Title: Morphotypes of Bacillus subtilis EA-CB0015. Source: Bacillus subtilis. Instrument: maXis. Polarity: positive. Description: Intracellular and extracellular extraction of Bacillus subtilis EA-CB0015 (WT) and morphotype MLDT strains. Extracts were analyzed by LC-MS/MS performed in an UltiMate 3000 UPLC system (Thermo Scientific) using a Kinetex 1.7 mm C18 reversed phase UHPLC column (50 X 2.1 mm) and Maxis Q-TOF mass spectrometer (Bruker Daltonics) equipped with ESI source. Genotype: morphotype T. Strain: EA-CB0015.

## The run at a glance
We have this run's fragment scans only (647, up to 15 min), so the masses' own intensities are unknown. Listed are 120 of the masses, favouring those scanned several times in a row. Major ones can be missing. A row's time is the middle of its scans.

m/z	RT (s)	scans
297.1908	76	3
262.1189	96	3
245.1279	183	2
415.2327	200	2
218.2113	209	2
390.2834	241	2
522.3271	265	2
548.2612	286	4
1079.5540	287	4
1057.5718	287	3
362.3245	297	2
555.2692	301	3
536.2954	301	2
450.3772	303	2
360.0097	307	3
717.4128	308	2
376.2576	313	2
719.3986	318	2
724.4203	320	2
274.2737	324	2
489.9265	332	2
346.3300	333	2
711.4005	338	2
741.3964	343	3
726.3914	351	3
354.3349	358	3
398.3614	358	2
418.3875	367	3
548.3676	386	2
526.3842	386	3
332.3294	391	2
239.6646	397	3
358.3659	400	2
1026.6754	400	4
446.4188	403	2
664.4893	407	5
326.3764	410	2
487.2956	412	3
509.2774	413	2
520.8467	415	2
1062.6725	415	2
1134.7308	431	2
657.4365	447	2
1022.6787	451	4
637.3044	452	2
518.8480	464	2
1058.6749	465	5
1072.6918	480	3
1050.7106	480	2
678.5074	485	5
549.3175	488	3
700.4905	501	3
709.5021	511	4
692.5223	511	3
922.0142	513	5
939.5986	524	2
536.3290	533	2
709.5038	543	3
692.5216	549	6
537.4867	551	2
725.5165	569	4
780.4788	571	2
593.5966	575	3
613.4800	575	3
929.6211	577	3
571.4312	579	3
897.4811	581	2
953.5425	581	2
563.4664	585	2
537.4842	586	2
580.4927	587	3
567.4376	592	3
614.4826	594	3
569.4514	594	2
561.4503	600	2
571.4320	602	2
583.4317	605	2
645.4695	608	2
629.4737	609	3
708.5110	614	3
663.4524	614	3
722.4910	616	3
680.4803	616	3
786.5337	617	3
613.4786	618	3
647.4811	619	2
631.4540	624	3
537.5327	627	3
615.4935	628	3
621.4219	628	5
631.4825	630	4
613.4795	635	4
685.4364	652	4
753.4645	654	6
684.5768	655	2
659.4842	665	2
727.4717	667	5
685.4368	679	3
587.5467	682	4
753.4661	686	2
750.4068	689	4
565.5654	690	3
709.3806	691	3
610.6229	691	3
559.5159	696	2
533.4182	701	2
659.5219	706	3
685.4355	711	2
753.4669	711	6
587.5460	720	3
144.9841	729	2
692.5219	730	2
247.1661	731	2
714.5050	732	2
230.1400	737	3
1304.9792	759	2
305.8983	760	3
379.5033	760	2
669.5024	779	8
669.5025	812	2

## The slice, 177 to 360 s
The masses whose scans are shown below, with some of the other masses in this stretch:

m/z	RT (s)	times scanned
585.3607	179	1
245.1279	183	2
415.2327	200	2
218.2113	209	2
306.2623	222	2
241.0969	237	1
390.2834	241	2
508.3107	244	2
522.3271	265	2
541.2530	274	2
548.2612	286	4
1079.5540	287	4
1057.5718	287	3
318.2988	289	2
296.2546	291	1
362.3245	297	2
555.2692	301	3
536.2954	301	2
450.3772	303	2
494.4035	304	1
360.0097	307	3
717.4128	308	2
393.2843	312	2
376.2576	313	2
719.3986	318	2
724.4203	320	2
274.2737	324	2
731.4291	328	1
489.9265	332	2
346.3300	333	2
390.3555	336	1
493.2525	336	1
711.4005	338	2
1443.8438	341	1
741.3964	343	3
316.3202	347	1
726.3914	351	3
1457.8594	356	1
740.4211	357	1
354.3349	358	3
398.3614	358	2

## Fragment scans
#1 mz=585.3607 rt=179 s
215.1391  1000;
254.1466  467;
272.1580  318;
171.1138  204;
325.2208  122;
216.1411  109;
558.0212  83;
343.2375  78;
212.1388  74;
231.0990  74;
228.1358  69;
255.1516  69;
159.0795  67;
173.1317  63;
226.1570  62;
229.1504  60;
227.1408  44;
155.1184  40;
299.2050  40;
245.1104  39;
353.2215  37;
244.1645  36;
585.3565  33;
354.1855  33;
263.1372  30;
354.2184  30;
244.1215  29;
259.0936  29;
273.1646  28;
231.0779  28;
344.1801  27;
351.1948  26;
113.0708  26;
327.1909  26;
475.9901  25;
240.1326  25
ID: C27H49N6O8+; most likely C27H48N6O8 as [M+H]+. No structure assigned. Class: Polypeptides.
Peak assignments:
- 155.1184: C8H15N2O+
- 171.1138: C8H15N2O2+
- 173.1317: C13H17+
- 215.1391: C10H19N2O3+
- 227.1408: C11H19N2O3+
- 228.1358: C10H18N3O3+
- 254.1466: C7H20N5O5+
- 272.1580: C7H22N5O6+
- 585.3565: C27H49N6O8+ precursor

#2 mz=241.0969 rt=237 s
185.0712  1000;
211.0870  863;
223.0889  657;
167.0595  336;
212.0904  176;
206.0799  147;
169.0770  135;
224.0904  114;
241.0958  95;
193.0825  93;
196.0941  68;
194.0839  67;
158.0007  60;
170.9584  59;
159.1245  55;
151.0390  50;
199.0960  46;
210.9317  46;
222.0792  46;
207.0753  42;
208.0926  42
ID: C14H13N2O2+; most likely C14H12N2O2 as [M+H]+. No structure assigned.
Possible structures for C14H12N2O2 [M+H]+ (probability):
- 3-hydroxy-1-(9H-pyrido[3,4-b]indol-1-yl)propan-1-one, O=C(CCO)c1nccc2c1[nH]c1ccccc12 (in silico), p=19%
- something else, p=81%
Peak assignments:
- 167.0595: C11H7N2+ loss of C3H6O2
- 169.0770: C11H9N2+ loss of C3H4O2
- 185.0712: C11H9N2O+ loss of C3H4O
- 211.0870: C13H11N2O+ loss of CH2O
- 223.0889: C14H11N2O+ loss of H2O
- 241.0958: C14H13N2O2+ precursor

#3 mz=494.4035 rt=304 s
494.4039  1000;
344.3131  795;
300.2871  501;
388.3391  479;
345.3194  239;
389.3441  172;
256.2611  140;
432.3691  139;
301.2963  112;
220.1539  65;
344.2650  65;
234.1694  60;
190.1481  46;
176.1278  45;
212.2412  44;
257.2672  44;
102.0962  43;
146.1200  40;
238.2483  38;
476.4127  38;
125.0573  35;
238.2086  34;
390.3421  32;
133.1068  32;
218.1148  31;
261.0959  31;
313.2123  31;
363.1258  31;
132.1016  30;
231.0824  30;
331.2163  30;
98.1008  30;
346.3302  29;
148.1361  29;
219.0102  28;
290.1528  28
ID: Ion formula C26H56NO7+; adduct and structure open. This scan alone may not settle the call.

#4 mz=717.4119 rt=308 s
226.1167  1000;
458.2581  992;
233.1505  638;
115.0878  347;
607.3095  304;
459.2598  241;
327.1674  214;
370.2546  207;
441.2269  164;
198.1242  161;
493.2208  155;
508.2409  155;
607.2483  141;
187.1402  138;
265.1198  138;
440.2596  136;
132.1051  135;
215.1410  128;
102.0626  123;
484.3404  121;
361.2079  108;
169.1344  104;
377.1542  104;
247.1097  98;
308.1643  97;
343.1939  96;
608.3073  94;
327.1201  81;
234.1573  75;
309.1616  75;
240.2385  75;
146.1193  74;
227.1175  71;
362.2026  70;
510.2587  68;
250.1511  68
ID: Low-mass fragments fit 146.1193 C7H16NO2+, 115.0878 C5H11N2O+.

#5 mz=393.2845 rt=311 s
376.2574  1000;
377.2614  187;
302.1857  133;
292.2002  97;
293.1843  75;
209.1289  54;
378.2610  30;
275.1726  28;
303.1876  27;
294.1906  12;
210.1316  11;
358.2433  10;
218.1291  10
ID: Tentatively CC(C)(C)C(=O)Nc1cc(NC(=O)C(C)(C)C)cc(NC(=O)C(C)(C)C)c1 (C21H33N3O3, [M+NH4]+). Class: Benzene and substituted derivatives.
Possible structures for C21H33N3O3 [M+NH4]+ (probability):
- CC(C)(C)C(=O)Nc1cc(NC(=O)C(C)(C)C)cc(NC(=O)C(C)(C)C)c1, p=67%
- N-[3,5-bis(2-methylbutanoylamino)phenyl]-2-methylbutanamide, CCC(C)C(=O)Nc1cc(NC(=O)C(C)CC)cc(NC(=O)C(C)CC)c1, p=5%
- something else, p=28%
Peak assignments:
- 209.1289: C11H17N2O2+ loss of C10H20N2O
- 292.2002: C16H26N3O2+ loss of C5H11NO
- 293.1843: C16H25N2O3+ loss of C5H12N2
- 376.2574: C21H34N3O3+ loss of NH3

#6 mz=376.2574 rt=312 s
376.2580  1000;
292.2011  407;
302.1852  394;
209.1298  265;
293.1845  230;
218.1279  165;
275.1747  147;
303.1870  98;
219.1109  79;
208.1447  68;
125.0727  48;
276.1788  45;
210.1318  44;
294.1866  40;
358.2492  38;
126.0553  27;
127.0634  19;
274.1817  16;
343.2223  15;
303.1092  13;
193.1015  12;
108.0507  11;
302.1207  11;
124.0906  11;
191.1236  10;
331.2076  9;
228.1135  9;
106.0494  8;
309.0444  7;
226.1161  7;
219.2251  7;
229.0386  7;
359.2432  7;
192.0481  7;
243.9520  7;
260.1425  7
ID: Elutes with scan 5, and together they fit one molecule, C21H33N3O3, as [M+NH4]+ there and [M+H]+ here. Tentatively CC(C)(C)C(=O)Nc1cc(NC(=O)C(C)(C)C)cc(NC(=O)C(C)(C)C)c1 (C21H33N3O3, [M+H]+). Class: Benzene and substituted derivatives.
Possible structures for C21H33N3O3 [M+H]+ (probability):
- CC(C)(C)C(=O)Nc1cc(NC(=O)C(C)(C)C)cc(NC(=O)C(C)(C)C)c1, p=70%
- something else, p=30%
Peak assignments:
- 125.0727: C6H9N2O+
- 126.0553: C6H8NO2+
- 208.1447: C11H18N3O+ loss of C10H16O2
- 209.1298: C11H17N2O2+ loss of C10H17NO
- 218.1279: C12H16N3O+ loss of C9H18O2
- 275.1747: C16H23N2O2+ loss of C5H11NO
- 292.2011: C16H26N3O2+ loss of C5H8O
- 293.1845: C16H25N2O3+ loss of C5H9N
- 302.1852: C17H24N3O2+ loss of C4H10O
- 358.2492: C21H32N3O2+ loss of H2O
- 376.2580: C21H34N3O3+ precursor

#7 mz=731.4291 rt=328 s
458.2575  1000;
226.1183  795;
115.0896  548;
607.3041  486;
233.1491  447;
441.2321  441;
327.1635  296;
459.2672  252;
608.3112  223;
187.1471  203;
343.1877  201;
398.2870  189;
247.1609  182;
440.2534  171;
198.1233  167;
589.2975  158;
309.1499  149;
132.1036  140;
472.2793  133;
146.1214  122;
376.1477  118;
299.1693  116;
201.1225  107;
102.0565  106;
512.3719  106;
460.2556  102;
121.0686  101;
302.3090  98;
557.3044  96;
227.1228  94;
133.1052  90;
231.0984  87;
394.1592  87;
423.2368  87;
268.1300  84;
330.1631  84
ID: Low-mass fragments fit 132.1036 C6H14NO2+, 102.0565 C4H8NO2+.

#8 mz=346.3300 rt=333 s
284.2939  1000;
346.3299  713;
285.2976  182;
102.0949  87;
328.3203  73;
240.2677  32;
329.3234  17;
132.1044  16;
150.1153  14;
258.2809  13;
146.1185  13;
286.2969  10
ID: Tentatively 2-[2-(2-hydroxyethoxy)ethyl-tetradecylamino]ethanol, CCCCCCCCCCCCCCN(CCO)CCOCCO or a related isomer (C20H43NO3, [M+H]+). Class: Organonitrogen compounds.
Peak assignments:
- 284.2939: C18H38NO+ loss of C2H6O2
- 328.3203: C20H42NO2+ loss of H2O
- 346.3299: C20H44NO3+ precursor

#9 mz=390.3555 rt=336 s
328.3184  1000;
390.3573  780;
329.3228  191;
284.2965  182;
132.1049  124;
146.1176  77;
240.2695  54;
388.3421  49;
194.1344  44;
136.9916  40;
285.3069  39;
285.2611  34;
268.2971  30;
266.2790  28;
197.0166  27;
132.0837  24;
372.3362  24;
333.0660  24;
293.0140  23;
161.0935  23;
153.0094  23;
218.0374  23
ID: Ion formula C22H48NO4+; adduct and structure open. This scan alone may not settle the call.

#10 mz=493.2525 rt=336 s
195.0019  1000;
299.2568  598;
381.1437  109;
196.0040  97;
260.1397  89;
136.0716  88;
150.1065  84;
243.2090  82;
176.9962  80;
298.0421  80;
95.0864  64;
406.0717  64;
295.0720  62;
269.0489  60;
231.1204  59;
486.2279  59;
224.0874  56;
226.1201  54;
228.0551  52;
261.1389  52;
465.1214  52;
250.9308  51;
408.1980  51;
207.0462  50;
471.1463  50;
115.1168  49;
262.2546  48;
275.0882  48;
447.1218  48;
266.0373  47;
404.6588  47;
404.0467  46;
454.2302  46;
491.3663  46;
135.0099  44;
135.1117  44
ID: Probably LPG 15:0, C21H43O9P, as [M+Na]+. This scan alone may not settle the call.
Peak assignments:
- 95.0864: C7H11+
- 195.0019: C3H9NaO6P+
- 231.1204: C9H20NaO5+
- 275.0882: C8H20O8P+
- 299.2568: C18H35O3+ loss of C3H8NaO6P

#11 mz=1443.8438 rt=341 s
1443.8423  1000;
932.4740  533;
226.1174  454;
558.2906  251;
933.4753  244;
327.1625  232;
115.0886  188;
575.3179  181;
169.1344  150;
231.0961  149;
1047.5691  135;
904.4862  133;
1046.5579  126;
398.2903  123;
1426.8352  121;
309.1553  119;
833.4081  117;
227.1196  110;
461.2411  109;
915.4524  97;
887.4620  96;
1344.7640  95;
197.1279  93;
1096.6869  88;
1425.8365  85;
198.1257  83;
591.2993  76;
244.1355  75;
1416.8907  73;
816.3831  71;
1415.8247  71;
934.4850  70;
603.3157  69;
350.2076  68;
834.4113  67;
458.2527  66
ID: C69H115N14O19+; most likely C69H114N14O19 as [M+H]+. No structure assigned.
Peak assignments:
- 169.1344: C9H17N2O+
- 1415.8247: C67H111N14O19+ loss of C2H4
- 1425.8365: C69H113N14O18+ loss of H2O
- 1426.8352: C69H112N13O19+ loss of NH3
- 1443.8423: C69H115N14O19+ precursor

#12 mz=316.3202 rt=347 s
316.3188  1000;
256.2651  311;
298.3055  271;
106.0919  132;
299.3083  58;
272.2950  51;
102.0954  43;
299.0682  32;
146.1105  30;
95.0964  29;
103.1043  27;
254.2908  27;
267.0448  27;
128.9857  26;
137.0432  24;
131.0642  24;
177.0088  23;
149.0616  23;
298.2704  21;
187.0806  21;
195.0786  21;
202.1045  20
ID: Best ion formula, uncertain: C19H42NO2+.

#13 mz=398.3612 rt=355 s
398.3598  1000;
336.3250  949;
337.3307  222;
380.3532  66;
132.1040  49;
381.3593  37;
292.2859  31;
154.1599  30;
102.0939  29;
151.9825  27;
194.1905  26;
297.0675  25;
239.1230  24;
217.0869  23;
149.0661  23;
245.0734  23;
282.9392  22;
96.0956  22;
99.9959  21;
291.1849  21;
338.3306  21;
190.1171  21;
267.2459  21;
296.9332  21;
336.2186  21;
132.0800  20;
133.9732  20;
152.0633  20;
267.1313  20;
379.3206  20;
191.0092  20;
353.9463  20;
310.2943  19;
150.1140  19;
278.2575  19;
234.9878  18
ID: Candidate ion formulas, none certain: C24H48NO3+ 0.89. The first would be C24H47NO3 as [M+H]+. If C24H48NO3+: peaks explained: 380.3532 C24H46NO2+, 336.3250 C22H42NO+.

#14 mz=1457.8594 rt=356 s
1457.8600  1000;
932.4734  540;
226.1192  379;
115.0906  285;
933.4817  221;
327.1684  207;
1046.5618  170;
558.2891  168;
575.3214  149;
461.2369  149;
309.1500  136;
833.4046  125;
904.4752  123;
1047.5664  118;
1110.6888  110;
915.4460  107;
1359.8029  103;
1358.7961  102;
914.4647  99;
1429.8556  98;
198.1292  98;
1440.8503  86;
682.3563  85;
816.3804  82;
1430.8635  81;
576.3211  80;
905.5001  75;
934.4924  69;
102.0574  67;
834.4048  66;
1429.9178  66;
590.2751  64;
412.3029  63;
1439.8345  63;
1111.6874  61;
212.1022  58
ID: Neutral losses: HCN to 1430.8635.

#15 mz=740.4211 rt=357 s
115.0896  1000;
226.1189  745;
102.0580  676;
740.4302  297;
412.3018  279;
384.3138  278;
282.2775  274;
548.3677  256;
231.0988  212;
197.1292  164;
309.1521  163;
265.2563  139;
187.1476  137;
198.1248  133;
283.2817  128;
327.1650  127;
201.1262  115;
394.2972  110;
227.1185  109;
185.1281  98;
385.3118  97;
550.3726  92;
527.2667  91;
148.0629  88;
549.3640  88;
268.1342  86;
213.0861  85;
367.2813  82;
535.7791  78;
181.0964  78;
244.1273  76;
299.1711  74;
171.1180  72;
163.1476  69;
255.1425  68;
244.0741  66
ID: Low-mass fragments fit 171.1180 C13H15+.

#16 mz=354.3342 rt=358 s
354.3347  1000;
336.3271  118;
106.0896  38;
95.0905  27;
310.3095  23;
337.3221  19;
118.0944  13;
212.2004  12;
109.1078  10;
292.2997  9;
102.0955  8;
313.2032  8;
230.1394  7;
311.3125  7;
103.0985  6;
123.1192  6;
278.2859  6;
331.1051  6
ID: Best ion formula, uncertain: C22H44NO2+. This scan alone may not settle the call.
Peak assignments:
- 212.2004: C13H26NO+ loss of C9H18O
- 278.2859: C19H36N+ loss of C3H8O2
- 292.2997: C20H38N+ loss of C2H6O2
- 310.3095: C20H40NO+ loss of C2H4O
- 336.3271: C22H42NO+ loss of H2O
- 354.3347: C22H44NO2+ precursor

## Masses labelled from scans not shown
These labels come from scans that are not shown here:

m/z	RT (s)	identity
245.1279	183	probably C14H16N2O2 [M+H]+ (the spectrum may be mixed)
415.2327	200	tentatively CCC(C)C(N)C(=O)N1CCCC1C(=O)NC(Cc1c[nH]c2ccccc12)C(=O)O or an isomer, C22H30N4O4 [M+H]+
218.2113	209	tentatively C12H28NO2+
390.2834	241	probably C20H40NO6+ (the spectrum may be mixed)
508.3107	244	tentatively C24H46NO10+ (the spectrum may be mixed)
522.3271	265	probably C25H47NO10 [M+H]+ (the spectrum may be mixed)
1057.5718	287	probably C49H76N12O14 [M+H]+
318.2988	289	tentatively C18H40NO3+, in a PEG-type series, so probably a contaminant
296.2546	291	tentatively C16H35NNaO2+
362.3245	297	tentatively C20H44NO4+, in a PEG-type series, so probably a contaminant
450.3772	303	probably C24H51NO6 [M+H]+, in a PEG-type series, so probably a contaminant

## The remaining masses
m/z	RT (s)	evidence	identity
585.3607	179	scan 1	probably C27H48N6O8 [M+H]+
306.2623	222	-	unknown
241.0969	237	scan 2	probably C14H12N2O2 [M+H]+
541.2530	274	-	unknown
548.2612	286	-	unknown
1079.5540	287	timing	probably [M+Na]+ of the molecule that gives 1057.5718 (C49H76N12O14)
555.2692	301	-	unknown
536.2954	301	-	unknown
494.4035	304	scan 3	probably C26H56NO7+, in a PEG-type series, so probably a contaminant
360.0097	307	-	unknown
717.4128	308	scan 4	unknown
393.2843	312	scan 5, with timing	probably [M+NH4]+ of the molecule that gives 376.2576 (C21H33N3O3), usually a lab contaminant
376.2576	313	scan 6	tentatively CC(C)(C)C(=O)Nc1cc(NC(=O)C(C)(C)C)cc(NC(=O)C(C)(C)C)c1, C21H33N3O3 [M+H]+, usually a lab contaminant
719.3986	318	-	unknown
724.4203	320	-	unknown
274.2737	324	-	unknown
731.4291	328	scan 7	unknown
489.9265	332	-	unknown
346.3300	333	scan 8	tentatively 2-[2-(2-hydroxyethoxy)ethyl-tetradecylamino]ethanol or an isomer, C20H43NO3 [M+H]+, usually a lab contaminant
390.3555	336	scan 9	probably C22H48NO4+
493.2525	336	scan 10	likely LPG 15:0, C21H43O9P [M+Na]+
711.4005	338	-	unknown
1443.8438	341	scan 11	probably C69H114N14O19 [M+H]+
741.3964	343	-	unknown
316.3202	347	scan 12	tentatively C19H42NO2+
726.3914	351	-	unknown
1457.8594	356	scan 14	unknown
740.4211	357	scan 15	unknown
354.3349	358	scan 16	tentatively C22H44NO2+
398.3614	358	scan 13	unknown

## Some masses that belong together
- At 287 s, 2 masses probably come from one molecule, C49H76N12O14: 1057.5718 [M+H]+ and 1079.5540 [M+Na]+.
- At 313 s, 2 masses probably come from one molecule, tentatively CC(C)(C)C(=O)Nc1cc(NC(=O)C(C)(C)C)cc(NC(=O)C(C)(C)C)c1 (C21H33N3O3), usually a lab contaminant: 376.2576 [M+H]+ and 393.2843 [M+NH4]+.